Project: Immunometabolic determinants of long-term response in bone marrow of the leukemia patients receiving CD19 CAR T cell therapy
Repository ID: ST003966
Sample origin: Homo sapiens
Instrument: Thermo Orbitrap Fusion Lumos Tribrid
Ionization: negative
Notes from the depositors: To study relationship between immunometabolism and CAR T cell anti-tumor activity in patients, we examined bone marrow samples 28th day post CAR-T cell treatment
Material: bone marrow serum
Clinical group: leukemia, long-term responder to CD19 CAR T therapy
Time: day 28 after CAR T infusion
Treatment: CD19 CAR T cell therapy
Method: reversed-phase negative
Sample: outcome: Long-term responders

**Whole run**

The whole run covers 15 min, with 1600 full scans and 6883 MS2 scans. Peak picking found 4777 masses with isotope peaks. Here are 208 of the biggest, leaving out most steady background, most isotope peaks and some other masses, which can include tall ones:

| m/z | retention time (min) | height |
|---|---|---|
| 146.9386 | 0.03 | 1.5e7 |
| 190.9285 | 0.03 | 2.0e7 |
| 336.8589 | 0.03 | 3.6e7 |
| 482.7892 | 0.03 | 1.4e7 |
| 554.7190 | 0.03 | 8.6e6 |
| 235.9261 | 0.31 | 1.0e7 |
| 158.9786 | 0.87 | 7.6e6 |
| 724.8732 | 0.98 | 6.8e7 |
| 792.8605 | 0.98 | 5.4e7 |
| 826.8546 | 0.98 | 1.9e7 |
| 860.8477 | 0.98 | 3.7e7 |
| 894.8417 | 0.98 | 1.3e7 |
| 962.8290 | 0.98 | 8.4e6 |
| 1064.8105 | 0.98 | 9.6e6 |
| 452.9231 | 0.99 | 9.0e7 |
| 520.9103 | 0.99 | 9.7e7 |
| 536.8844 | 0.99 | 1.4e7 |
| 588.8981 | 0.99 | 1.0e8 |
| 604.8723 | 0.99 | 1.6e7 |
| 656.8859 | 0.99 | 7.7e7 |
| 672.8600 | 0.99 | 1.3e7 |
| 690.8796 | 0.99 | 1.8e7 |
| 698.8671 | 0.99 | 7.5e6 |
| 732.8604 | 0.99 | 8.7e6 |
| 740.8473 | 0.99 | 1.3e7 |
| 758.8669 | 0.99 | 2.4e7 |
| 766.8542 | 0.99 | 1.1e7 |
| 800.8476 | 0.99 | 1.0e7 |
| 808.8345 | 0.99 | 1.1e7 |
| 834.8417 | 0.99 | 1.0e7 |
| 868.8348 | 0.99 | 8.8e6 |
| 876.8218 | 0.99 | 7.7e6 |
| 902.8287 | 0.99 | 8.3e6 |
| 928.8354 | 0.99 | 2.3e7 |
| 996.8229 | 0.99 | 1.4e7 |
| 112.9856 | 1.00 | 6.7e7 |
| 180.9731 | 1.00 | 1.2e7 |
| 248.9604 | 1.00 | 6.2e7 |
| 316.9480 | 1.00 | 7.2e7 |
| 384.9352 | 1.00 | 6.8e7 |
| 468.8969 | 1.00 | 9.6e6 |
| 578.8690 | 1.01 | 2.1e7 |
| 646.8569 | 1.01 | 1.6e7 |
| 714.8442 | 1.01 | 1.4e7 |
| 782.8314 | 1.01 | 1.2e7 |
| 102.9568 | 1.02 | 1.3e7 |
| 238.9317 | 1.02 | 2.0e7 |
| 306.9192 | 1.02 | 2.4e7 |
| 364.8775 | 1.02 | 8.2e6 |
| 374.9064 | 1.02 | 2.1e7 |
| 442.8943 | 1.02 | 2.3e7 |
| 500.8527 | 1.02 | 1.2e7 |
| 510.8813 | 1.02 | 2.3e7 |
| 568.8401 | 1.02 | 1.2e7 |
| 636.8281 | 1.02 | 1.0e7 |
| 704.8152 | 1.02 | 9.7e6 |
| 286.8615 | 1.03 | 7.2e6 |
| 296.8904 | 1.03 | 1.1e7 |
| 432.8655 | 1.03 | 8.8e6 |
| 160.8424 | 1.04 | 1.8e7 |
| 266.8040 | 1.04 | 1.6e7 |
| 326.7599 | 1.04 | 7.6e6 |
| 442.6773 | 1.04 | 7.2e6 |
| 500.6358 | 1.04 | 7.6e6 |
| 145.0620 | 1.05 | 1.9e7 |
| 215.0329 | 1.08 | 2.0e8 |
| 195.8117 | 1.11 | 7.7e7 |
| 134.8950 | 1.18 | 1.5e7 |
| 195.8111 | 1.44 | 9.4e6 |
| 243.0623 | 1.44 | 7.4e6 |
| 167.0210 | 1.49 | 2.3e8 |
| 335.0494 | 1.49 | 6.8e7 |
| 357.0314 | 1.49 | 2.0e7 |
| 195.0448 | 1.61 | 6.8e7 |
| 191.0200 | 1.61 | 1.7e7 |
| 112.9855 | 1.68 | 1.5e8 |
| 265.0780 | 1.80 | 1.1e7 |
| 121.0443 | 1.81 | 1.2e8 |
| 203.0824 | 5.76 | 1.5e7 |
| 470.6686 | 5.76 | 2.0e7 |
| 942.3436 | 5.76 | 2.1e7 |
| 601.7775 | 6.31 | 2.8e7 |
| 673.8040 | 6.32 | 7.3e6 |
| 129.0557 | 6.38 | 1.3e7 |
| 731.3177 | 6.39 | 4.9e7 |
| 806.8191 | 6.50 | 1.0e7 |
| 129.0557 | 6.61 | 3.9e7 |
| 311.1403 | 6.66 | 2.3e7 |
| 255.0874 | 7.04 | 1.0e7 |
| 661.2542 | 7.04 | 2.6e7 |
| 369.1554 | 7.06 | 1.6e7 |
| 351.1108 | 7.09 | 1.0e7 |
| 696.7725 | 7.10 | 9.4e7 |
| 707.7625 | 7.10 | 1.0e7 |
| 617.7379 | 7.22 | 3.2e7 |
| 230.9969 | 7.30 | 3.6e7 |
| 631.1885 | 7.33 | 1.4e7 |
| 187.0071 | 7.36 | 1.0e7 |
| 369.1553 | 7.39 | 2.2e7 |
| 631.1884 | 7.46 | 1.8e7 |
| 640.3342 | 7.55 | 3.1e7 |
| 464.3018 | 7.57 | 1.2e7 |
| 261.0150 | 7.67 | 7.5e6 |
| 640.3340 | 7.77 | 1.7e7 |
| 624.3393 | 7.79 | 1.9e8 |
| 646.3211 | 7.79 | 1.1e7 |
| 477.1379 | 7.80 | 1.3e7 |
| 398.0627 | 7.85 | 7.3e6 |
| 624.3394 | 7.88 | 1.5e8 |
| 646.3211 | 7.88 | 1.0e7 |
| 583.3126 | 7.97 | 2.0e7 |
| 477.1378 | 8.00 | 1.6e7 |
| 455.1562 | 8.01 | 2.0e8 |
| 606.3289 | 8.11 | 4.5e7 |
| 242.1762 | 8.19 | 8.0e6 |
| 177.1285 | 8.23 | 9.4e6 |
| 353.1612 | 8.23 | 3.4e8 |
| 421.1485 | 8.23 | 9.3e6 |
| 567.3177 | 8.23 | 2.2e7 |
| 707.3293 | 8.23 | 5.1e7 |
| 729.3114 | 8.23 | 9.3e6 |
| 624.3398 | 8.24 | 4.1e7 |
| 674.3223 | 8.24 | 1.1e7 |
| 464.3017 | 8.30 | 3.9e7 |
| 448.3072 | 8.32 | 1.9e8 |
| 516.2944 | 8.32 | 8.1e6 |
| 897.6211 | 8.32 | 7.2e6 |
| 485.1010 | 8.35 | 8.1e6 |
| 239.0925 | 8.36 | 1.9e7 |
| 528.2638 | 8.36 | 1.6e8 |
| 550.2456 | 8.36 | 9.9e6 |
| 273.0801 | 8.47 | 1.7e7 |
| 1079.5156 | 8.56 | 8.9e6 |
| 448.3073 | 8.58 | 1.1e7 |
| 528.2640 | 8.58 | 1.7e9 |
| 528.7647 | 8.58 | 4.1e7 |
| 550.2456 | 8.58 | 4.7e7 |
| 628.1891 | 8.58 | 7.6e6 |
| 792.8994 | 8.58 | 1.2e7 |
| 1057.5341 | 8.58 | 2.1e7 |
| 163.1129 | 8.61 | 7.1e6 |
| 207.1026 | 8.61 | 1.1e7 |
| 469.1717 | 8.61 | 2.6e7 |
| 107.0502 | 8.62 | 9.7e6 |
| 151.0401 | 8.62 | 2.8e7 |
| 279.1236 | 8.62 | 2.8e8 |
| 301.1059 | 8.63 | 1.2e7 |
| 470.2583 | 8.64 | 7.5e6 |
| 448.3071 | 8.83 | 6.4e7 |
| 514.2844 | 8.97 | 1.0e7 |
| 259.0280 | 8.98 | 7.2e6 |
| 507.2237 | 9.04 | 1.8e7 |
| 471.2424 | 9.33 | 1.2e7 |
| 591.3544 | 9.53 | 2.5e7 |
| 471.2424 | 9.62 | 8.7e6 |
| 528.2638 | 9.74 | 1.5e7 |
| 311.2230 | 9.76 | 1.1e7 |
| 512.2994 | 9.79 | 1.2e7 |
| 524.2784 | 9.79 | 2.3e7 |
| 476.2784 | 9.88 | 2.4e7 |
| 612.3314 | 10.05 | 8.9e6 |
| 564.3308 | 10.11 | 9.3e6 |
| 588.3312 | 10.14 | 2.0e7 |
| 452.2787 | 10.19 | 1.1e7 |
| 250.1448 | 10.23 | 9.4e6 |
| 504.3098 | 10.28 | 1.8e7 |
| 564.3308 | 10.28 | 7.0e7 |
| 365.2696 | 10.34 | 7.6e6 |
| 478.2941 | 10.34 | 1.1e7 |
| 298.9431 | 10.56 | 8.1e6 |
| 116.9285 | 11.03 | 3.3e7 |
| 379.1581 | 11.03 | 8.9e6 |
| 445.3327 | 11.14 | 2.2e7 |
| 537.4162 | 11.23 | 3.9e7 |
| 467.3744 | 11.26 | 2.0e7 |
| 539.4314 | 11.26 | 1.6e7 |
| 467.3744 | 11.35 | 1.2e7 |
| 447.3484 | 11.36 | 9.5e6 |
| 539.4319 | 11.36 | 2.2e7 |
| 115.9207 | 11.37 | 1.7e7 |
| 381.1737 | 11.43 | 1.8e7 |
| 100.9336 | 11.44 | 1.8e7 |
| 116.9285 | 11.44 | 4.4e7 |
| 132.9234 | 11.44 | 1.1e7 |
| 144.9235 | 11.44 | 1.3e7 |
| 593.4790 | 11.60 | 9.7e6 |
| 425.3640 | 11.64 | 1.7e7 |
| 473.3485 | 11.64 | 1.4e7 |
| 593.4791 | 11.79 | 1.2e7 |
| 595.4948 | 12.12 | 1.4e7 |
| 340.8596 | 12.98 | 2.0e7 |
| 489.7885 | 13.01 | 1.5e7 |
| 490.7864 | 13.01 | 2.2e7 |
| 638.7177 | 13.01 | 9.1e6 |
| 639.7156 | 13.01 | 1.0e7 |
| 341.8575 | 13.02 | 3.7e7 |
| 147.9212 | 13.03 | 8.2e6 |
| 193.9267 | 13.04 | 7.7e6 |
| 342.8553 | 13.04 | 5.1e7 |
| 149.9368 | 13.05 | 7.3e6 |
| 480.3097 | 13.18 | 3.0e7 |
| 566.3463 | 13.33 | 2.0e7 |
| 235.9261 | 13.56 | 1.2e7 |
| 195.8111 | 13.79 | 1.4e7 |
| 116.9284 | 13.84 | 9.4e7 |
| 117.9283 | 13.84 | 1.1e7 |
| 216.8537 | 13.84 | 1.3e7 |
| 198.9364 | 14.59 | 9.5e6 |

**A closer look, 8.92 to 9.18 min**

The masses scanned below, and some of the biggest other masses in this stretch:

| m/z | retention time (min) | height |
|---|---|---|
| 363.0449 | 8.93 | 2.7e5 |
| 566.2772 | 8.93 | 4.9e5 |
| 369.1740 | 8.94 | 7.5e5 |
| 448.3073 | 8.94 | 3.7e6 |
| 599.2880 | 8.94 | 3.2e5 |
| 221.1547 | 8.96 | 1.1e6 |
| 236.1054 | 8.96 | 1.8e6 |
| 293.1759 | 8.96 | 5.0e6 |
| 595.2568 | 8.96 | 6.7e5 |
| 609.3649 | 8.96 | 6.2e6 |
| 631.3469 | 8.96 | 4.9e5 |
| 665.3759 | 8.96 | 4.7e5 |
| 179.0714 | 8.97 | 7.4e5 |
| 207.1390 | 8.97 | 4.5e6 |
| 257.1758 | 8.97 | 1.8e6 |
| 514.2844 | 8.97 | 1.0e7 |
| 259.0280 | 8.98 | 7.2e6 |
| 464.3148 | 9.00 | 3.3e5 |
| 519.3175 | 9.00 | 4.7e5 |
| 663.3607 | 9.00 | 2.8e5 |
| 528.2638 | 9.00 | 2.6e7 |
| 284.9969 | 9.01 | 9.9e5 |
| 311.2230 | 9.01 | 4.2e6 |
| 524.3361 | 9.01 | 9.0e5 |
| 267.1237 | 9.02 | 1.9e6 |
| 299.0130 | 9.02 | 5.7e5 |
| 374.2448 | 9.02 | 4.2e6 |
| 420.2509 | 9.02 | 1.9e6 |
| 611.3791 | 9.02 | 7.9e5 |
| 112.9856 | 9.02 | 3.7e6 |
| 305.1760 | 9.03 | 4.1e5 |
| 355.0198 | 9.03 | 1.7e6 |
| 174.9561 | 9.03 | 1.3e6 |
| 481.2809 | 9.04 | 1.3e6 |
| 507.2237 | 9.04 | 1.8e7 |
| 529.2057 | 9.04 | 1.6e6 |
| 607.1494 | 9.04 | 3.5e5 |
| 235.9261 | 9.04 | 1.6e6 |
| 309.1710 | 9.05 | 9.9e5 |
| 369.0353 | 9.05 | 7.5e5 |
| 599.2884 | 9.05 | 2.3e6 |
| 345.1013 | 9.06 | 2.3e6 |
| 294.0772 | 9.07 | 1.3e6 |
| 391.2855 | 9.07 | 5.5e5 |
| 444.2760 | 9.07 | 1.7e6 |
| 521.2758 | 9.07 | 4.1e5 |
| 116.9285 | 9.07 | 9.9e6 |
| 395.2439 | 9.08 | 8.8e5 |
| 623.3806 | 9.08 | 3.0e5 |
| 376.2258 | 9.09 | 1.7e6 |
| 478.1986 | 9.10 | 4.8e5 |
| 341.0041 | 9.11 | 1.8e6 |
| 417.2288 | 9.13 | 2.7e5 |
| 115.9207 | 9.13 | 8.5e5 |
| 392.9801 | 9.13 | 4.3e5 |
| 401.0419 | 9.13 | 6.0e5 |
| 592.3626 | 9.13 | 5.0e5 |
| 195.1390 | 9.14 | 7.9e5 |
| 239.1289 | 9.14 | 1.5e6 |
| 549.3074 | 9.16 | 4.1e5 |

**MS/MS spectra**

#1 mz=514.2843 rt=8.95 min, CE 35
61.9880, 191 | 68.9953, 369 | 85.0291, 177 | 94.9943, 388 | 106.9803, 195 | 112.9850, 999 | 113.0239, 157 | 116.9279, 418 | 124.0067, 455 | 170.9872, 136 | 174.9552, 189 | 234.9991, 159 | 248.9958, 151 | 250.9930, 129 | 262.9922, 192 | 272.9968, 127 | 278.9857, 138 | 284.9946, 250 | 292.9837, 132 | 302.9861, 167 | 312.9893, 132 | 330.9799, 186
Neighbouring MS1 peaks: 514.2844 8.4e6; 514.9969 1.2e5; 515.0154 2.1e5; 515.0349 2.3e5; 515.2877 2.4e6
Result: Tentative composition C26H44NO7S-. Some main peaks are unassigned, so the spectrum may be mixed.

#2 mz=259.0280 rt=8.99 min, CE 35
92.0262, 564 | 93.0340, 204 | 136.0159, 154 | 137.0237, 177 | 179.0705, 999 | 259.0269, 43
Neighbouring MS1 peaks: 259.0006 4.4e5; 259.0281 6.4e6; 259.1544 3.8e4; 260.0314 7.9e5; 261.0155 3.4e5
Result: Ion C10H11O6S-, likely [M-H]- of C10H12O6S; structure open. Class: Benzene and substituted derivatives.
Chance of each structure for C10H12O6S [M-H]-:
- propyl 4-hydroxybenzoate sulfate, CCCOC(=O)c1ccc(OS(=O)(=O)O)cc1 51%
- something else 49%
Peaks:
- m/z 92.0262 C6H4O-•
- m/z 93.0340 C6H5O-
- m/z 136.0159 C7H4O3-•
- m/z 137.0237 C7H5O3-
- m/z 179.0705 C10H11O3-
- m/z 259.0269 C10H11O6S- precursor

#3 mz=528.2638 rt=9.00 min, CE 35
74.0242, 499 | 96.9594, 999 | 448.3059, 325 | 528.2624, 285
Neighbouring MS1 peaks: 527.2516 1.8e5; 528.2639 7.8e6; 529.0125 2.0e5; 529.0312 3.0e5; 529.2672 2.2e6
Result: Tentatively CC(CCC(=O)NCC(=O)O)C1CCC2C3C(O)CC4CC(OS(=O)(=O)O)CCC4(C)C3CCC12C or a related isomer (C26H43NO8S, [M-H]-). Class: Steroids and steroid derivatives.
Chance of each structure for C26H43NO8S [M-H]-:
- CC(CCC(=O)NCC(=O)O)C1CCC2C3C(O)CC4CC(OS(=O)(=O)O)CCC4(C)C3CCC12C 25%
- glycochenodeoxycholic acid 7-sulfate, CC(CCC(=O)NCC(=O)O)C1CCC2C3C(OS(=O)(=O)O)CC4CC(O)CCC4(C)C3CCC12C 12%
- glycodeoxycholic acid 3-sulfate, CC(CCC(=O)NCC(=O)O)C1CCC2C3CCC4CC(OS(=O)(=O)O)CCC4(C)C3CC(O)C12C 5%
- something else 58%
Peaks:
- m/z 74.0242 C2H4NO2-
- m/z 96.9594 HO4S-
- m/z 448.3059 C26H42NO5-
- m/z 528.2624 C26H42NO8S- precursor

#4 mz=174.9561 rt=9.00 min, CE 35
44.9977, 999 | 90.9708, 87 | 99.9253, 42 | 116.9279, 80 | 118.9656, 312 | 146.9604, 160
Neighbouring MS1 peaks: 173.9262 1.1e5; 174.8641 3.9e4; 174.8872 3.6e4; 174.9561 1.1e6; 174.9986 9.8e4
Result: Likely inorganic or metal-containing ion.

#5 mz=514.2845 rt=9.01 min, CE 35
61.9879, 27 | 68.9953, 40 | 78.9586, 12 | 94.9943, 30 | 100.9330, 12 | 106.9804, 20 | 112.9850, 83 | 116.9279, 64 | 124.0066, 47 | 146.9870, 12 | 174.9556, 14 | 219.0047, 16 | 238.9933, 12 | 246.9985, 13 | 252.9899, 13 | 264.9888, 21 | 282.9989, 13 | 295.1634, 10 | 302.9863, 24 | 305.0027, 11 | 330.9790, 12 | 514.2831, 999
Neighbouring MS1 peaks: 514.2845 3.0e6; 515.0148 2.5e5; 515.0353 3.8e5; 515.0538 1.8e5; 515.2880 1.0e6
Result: Tentative composition C26H44NO7S-.

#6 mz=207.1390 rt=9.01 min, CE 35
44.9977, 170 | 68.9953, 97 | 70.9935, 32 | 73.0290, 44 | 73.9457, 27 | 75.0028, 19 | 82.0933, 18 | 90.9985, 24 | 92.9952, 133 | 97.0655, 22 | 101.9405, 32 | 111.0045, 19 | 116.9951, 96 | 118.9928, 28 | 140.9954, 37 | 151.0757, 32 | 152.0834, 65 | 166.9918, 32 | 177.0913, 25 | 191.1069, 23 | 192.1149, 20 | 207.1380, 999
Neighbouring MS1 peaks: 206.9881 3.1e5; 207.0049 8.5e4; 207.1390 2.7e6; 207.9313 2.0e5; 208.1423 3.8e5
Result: Ion C13H19O2-, likely [M-H]- of C13H20O2; structure open.

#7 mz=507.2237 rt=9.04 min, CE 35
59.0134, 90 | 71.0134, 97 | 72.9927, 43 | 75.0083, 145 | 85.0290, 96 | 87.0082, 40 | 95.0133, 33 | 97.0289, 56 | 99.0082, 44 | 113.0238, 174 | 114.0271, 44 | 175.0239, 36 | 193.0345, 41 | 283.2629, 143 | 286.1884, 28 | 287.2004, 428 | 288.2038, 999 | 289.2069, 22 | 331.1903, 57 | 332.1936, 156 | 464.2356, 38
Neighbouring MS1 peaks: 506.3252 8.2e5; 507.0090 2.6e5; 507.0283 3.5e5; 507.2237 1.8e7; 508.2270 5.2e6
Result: Tentative composition C26H35O10-. Some main peaks are unassigned, so the spectrum may be mixed.

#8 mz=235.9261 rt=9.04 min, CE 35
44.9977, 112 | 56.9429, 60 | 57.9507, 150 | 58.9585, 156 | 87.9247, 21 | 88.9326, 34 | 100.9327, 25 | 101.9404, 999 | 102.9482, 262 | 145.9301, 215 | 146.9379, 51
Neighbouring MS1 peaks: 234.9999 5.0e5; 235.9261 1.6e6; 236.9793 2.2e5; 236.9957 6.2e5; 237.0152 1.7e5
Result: Likely inorganic or metal-containing ion.

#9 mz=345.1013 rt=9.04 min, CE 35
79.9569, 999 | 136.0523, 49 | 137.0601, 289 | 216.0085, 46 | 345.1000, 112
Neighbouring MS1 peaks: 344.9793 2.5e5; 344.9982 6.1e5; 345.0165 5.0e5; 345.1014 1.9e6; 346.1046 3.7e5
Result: Ion C15H21O7S-, likely [M-H]- of C15H22O7S; structure open. Class: Organic sulfuric acids and derivatives.
Chance of each structure for C15H22O7S [M-H]-:
- Cc1cc(OS(=O)(=O)O)c(C)cc1OCCCC(C)(C)C(=O)O (in silico) 11%
- something else 89%
Peaks:
- m/z 137.0601 C8H9O2-
- m/z 345.1000 C15H21O7S- precursor

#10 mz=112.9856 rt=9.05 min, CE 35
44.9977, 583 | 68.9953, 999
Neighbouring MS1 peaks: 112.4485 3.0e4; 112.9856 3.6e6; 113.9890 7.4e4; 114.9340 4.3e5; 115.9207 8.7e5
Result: Likely Trifluoroacetic acid, O=C(O)C(F)(F)F (C2HF3O2, [M-H]-). Class: Carboxylic acids and derivatives.
Chance of each structure for C2HF3O2 [M-H]-:
- Trifluoroacetic acid, O=C(O)C(F)(F)F 81%
- something else 19%
Peaks:
- m/z 68.9953 CF3-

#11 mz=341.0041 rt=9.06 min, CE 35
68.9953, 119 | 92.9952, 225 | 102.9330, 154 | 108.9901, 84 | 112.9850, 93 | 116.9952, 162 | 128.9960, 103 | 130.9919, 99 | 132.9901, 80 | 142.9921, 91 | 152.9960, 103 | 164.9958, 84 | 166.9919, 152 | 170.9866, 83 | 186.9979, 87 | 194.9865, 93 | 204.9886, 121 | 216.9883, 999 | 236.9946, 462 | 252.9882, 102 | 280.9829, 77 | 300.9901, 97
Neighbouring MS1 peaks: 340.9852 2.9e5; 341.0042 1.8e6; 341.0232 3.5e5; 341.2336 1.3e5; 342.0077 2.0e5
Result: No confident match or formula.

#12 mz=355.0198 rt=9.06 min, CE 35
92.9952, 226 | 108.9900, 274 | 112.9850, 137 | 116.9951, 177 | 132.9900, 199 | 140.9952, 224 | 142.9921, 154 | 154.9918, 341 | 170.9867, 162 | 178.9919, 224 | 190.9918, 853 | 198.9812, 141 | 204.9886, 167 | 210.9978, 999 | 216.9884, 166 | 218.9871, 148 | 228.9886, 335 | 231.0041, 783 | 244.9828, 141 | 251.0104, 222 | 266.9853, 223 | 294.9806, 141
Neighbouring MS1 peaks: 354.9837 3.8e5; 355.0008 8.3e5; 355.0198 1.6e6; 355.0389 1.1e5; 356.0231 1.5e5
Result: Unassigned.

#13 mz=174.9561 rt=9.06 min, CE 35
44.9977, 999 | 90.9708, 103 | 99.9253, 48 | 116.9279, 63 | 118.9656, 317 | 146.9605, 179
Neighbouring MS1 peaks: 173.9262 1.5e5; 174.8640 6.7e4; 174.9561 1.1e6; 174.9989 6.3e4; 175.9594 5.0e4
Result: Likely inorganic or metal-containing ion.

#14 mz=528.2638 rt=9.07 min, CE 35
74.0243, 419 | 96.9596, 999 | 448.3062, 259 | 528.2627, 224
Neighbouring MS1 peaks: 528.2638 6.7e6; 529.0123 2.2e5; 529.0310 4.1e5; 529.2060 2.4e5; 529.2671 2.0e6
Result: Tentatively CC(CCC(=O)NCC(=O)O)C1CCC2C3C(O)CC4CC(OS(=O)(=O)O)CCC4(C)C3CCC12C or a related isomer (C26H43NO8S, [M-H]-). Class: Steroids and steroid derivatives.
Chance of each structure for C26H43NO8S [M-H]-:
- CC(CCC(=O)NCC(=O)O)C1CCC2C3C(O)CC4CC(OS(=O)(=O)O)CCC4(C)C3CCC12C 25%
- glycochenodeoxycholic acid 7-sulfate, CC(CCC(=O)NCC(=O)O)C1CCC2C3C(OS(=O)(=O)O)CC4CC(O)CCC4(C)C3CCC12C 12%
- glycodeoxycholic acid 3-sulfate, CC(CCC(=O)NCC(=O)O)C1CCC2C3CCC4CC(OS(=O)(=O)O)CCC4(C)C3CC(O)C12C 5%
- something else 58%
Peaks:
- m/z 74.0243 C2H4NO2-
- m/z 96.9596 HO4S-
- m/z 528.2627 C26H42NO8S- precursor

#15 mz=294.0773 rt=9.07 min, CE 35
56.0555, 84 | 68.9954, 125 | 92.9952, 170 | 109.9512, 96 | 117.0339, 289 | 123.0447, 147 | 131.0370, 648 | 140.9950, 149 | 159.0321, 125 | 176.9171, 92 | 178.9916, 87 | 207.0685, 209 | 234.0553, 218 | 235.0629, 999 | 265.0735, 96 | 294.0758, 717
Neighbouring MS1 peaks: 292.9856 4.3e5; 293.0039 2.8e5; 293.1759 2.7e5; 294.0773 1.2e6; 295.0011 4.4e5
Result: Tentative composition C17H12NO4-.
Peaks:
- m/z 117.0339 C8H5O-
- m/z 123.0447 C7H7O2-
- m/z 131.0370 C8H5NO-•
- m/z 159.0321 C9H5NO2-•
- m/z 207.0685 C14H9NO-•
- m/z 234.0553 C15H8NO2-
- m/z 235.0629 C15H9NO2-•
- m/z 294.0758 C17H12NO4- precursor

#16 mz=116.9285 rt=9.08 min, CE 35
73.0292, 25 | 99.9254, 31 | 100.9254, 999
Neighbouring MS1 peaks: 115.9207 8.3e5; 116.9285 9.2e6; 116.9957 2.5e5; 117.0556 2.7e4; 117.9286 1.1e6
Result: Likely inorganic or metal-containing ion.

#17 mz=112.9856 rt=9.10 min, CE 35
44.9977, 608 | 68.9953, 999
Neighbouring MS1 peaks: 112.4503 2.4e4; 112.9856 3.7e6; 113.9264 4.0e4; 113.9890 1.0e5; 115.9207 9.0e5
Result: Likely Trifluoroacetic acid, O=C(O)C(F)(F)F (C2HF3O2, [M-H]-). Class: Carboxylic acids and derivatives.
Chance of each structure for C2HF3O2 [M-H]-:
- Trifluoroacetic acid, O=C(O)C(F)(F)F 81%
- something else 19%
Peaks:
- m/z 68.9953 CF3-

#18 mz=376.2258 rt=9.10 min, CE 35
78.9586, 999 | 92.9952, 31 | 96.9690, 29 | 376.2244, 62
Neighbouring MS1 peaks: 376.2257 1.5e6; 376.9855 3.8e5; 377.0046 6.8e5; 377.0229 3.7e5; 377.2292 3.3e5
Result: Ion C18H35NO5P-, likely [M-H]- of C18H36NO5P; structure open. Class: Organic phosphoric acids and derivatives.
Peaks:
- m/z 78.9586 O3P-
- m/z 376.2244 C18H35NO5P- precursor

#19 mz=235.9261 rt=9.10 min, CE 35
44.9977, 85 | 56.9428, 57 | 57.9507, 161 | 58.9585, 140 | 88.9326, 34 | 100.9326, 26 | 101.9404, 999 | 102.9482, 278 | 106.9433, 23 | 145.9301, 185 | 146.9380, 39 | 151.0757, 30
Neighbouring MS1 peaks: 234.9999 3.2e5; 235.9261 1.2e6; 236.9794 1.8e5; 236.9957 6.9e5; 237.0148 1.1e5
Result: Likely inorganic or metal-containing ion.

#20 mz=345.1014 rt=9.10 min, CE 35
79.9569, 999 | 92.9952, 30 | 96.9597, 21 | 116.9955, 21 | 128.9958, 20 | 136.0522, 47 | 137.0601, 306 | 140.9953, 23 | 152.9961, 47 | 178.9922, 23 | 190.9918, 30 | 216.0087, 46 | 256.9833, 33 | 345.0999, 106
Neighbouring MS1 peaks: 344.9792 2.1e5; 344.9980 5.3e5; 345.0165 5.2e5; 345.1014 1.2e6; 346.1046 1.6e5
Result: Formula candidates: C15H21O7S- 0.18. The spectrum may be mixed.

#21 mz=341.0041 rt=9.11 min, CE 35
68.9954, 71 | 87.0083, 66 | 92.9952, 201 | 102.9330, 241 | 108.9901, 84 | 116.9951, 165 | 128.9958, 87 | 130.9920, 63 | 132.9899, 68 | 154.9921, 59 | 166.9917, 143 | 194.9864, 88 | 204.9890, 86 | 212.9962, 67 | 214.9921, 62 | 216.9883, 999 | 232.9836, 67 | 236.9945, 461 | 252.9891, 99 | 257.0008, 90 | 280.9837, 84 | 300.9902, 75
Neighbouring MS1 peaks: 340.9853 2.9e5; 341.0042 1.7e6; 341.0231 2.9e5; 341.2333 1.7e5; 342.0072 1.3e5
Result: Unassigned.

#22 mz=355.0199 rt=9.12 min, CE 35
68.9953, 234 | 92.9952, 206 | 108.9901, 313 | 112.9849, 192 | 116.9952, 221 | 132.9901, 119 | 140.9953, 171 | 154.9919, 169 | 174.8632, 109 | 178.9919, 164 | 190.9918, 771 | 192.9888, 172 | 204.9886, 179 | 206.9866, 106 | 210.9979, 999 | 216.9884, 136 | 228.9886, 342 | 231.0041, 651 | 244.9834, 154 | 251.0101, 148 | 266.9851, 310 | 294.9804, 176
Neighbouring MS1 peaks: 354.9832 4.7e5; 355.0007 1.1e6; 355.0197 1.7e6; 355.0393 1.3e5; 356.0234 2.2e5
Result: Unknown. The spectrum may be mixed.

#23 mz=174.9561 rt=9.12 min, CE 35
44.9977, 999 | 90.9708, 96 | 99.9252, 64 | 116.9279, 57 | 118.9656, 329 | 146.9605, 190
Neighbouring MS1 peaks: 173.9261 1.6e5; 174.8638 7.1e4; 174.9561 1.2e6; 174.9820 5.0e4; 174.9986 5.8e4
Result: Likely inorganic or metal-containing ion.

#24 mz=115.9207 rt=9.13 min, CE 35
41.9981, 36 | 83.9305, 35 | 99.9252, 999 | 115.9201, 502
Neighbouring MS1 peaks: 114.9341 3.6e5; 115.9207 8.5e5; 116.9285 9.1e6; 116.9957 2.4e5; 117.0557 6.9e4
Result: Likely inorganic or metal-containing ion. This scan alone may not settle the call.

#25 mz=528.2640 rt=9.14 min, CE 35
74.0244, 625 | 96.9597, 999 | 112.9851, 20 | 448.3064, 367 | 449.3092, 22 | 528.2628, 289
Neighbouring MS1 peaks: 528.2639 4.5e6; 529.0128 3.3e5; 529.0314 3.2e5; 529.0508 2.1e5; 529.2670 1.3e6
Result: Tentatively CC(CCC(=O)NCC(=O)O)C1CCC2C3C(O)CC4CC(OS(=O)(=O)O)CCC4(C)C3CCC12C or a related isomer (C26H43NO8S, [M-H]-). Class: Steroids and steroid derivatives.
Chance of each structure for C26H43NO8S [M-H]-:
- CC(CCC(=O)NCC(=O)O)C1CCC2C3C(O)CC4CC(OS(=O)(=O)O)CCC4(C)C3CCC12C 25%
- glycochenodeoxycholic acid 7-sulfate, CC(CCC(=O)NCC(=O)O)C1CCC2C3C(OS(=O)(=O)O)CC4CC(O)CCC4(C)C3CCC12C 12%
- glycodeoxycholic acid 3-sulfate, CC(CCC(=O)NCC(=O)O)C1CCC2C3CCC4CC(OS(=O)(=O)O)CCC4(C)C3CC(O)C12C 5%
- something else 58%
Peaks:
- m/z 74.0244 C2H4NO2-
- m/z 96.9597 HO4S-
- m/z 528.2628 C26H42NO8S- precursor

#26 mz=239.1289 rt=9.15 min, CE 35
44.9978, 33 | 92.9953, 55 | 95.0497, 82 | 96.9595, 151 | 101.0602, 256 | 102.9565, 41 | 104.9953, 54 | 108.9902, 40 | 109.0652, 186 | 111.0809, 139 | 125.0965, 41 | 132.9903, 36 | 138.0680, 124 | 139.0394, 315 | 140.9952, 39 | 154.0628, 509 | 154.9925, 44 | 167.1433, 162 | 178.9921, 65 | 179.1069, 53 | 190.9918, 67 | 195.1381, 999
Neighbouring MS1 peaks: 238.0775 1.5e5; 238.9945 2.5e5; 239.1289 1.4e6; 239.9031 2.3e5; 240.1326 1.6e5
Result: Ion C13H19O4-, likely [M-H]- of C13H20O4; structure open.
Peaks:
- m/z 95.0497 C6H7O-
- m/z 101.0602 C5H9O2-
- m/z 109.0652 C7H9O-
- m/z 111.0809 C7H11O-
- m/z 125.0965 C8H13O-
- m/z 138.0680 C8H10O2-•
- m/z 139.0394 C7H7O3-
- m/z 154.0628 C8H10O3-•
- m/z 167.1433 C11H19O-
- m/z 179.1069 C11H15O2-
- m/z 195.1381 C12H19O2-

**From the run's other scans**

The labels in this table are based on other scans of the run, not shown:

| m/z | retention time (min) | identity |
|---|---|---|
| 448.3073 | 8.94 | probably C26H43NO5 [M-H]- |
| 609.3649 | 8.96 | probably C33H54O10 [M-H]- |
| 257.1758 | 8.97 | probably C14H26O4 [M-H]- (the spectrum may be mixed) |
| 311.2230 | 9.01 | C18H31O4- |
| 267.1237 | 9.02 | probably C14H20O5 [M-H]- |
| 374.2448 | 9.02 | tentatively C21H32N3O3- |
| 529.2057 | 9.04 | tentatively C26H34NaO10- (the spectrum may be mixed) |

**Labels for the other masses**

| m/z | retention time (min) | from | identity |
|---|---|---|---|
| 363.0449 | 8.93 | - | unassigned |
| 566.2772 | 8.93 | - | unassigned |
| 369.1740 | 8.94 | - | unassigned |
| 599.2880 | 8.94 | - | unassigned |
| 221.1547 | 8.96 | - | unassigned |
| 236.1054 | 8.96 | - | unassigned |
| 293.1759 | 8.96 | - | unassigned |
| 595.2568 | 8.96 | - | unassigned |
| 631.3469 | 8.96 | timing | probably [M+Na-2H]- of the molecule that gives 609.3649 (C33H54O10) |
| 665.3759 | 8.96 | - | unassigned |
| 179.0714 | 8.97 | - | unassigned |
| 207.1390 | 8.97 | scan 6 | probably C13H20O2 [M-H]- |
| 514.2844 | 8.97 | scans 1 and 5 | tentatively C26H44NO7S- (the spectrum may be mixed) |
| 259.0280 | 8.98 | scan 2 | probably C10H12O6S [M-H]- |
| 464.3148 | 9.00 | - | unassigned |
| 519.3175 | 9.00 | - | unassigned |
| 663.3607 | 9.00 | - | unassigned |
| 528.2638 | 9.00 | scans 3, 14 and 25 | tentatively CC(CCC(=O)NCC(=O)O)C1CCC2C3C(O)CC4CC(OS(=O)(=O)O)CCC4(C)C3CCC12C or an isomer, C26H43NO8S [M-H]- |
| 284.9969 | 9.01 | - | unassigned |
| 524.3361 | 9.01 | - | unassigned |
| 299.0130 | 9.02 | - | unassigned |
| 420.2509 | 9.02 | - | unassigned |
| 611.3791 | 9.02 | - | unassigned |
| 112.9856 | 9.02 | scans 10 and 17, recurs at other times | likely Trifluoroacetic acid, C2HF3O2 [M-H]-, usually a lab contaminant (perhaps background, or a peak's tail) |
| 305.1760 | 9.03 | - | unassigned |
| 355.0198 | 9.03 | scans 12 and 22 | unassigned |
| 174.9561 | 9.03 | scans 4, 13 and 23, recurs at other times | probably an inorganic or metal-containing ion (perhaps background, or a peak's tail) |
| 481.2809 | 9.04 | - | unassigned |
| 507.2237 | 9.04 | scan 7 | tentatively C26H35O10- (the spectrum may be mixed) |
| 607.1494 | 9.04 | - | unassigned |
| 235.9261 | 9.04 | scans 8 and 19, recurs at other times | probably an inorganic or metal-containing ion (perhaps background, or a peak's tail) |
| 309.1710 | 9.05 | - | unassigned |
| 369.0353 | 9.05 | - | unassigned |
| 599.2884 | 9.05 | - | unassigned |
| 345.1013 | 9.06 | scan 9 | probably C15H22O7S [M-H]- |
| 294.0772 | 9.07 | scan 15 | tentatively C17H12NO4- |
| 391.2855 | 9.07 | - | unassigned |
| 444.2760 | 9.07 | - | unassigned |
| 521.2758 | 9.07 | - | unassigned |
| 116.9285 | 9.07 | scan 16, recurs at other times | probably an inorganic or metal-containing ion (perhaps background, or a peak's tail) |
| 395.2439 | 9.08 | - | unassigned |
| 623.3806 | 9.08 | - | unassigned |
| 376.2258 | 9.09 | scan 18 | probably C18H36NO5P [M-H]- |
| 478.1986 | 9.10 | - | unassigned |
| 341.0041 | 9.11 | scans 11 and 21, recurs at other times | unassigned (perhaps background, or a peak's tail) |
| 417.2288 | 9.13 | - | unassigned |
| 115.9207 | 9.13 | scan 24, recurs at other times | probably an inorganic or metal-containing ion (perhaps background, or a peak's tail) |
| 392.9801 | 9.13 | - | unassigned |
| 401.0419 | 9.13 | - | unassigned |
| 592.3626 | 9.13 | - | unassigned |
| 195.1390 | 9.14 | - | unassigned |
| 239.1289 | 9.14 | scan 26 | probably C13H20O4 [M-H]- |
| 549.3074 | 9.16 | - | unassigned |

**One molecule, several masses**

- At 8.96 min, 2 masses probably come from one molecule, C33H54O10: 609.3649 [M-H]- and 631.3469 [M+Na-2H]-.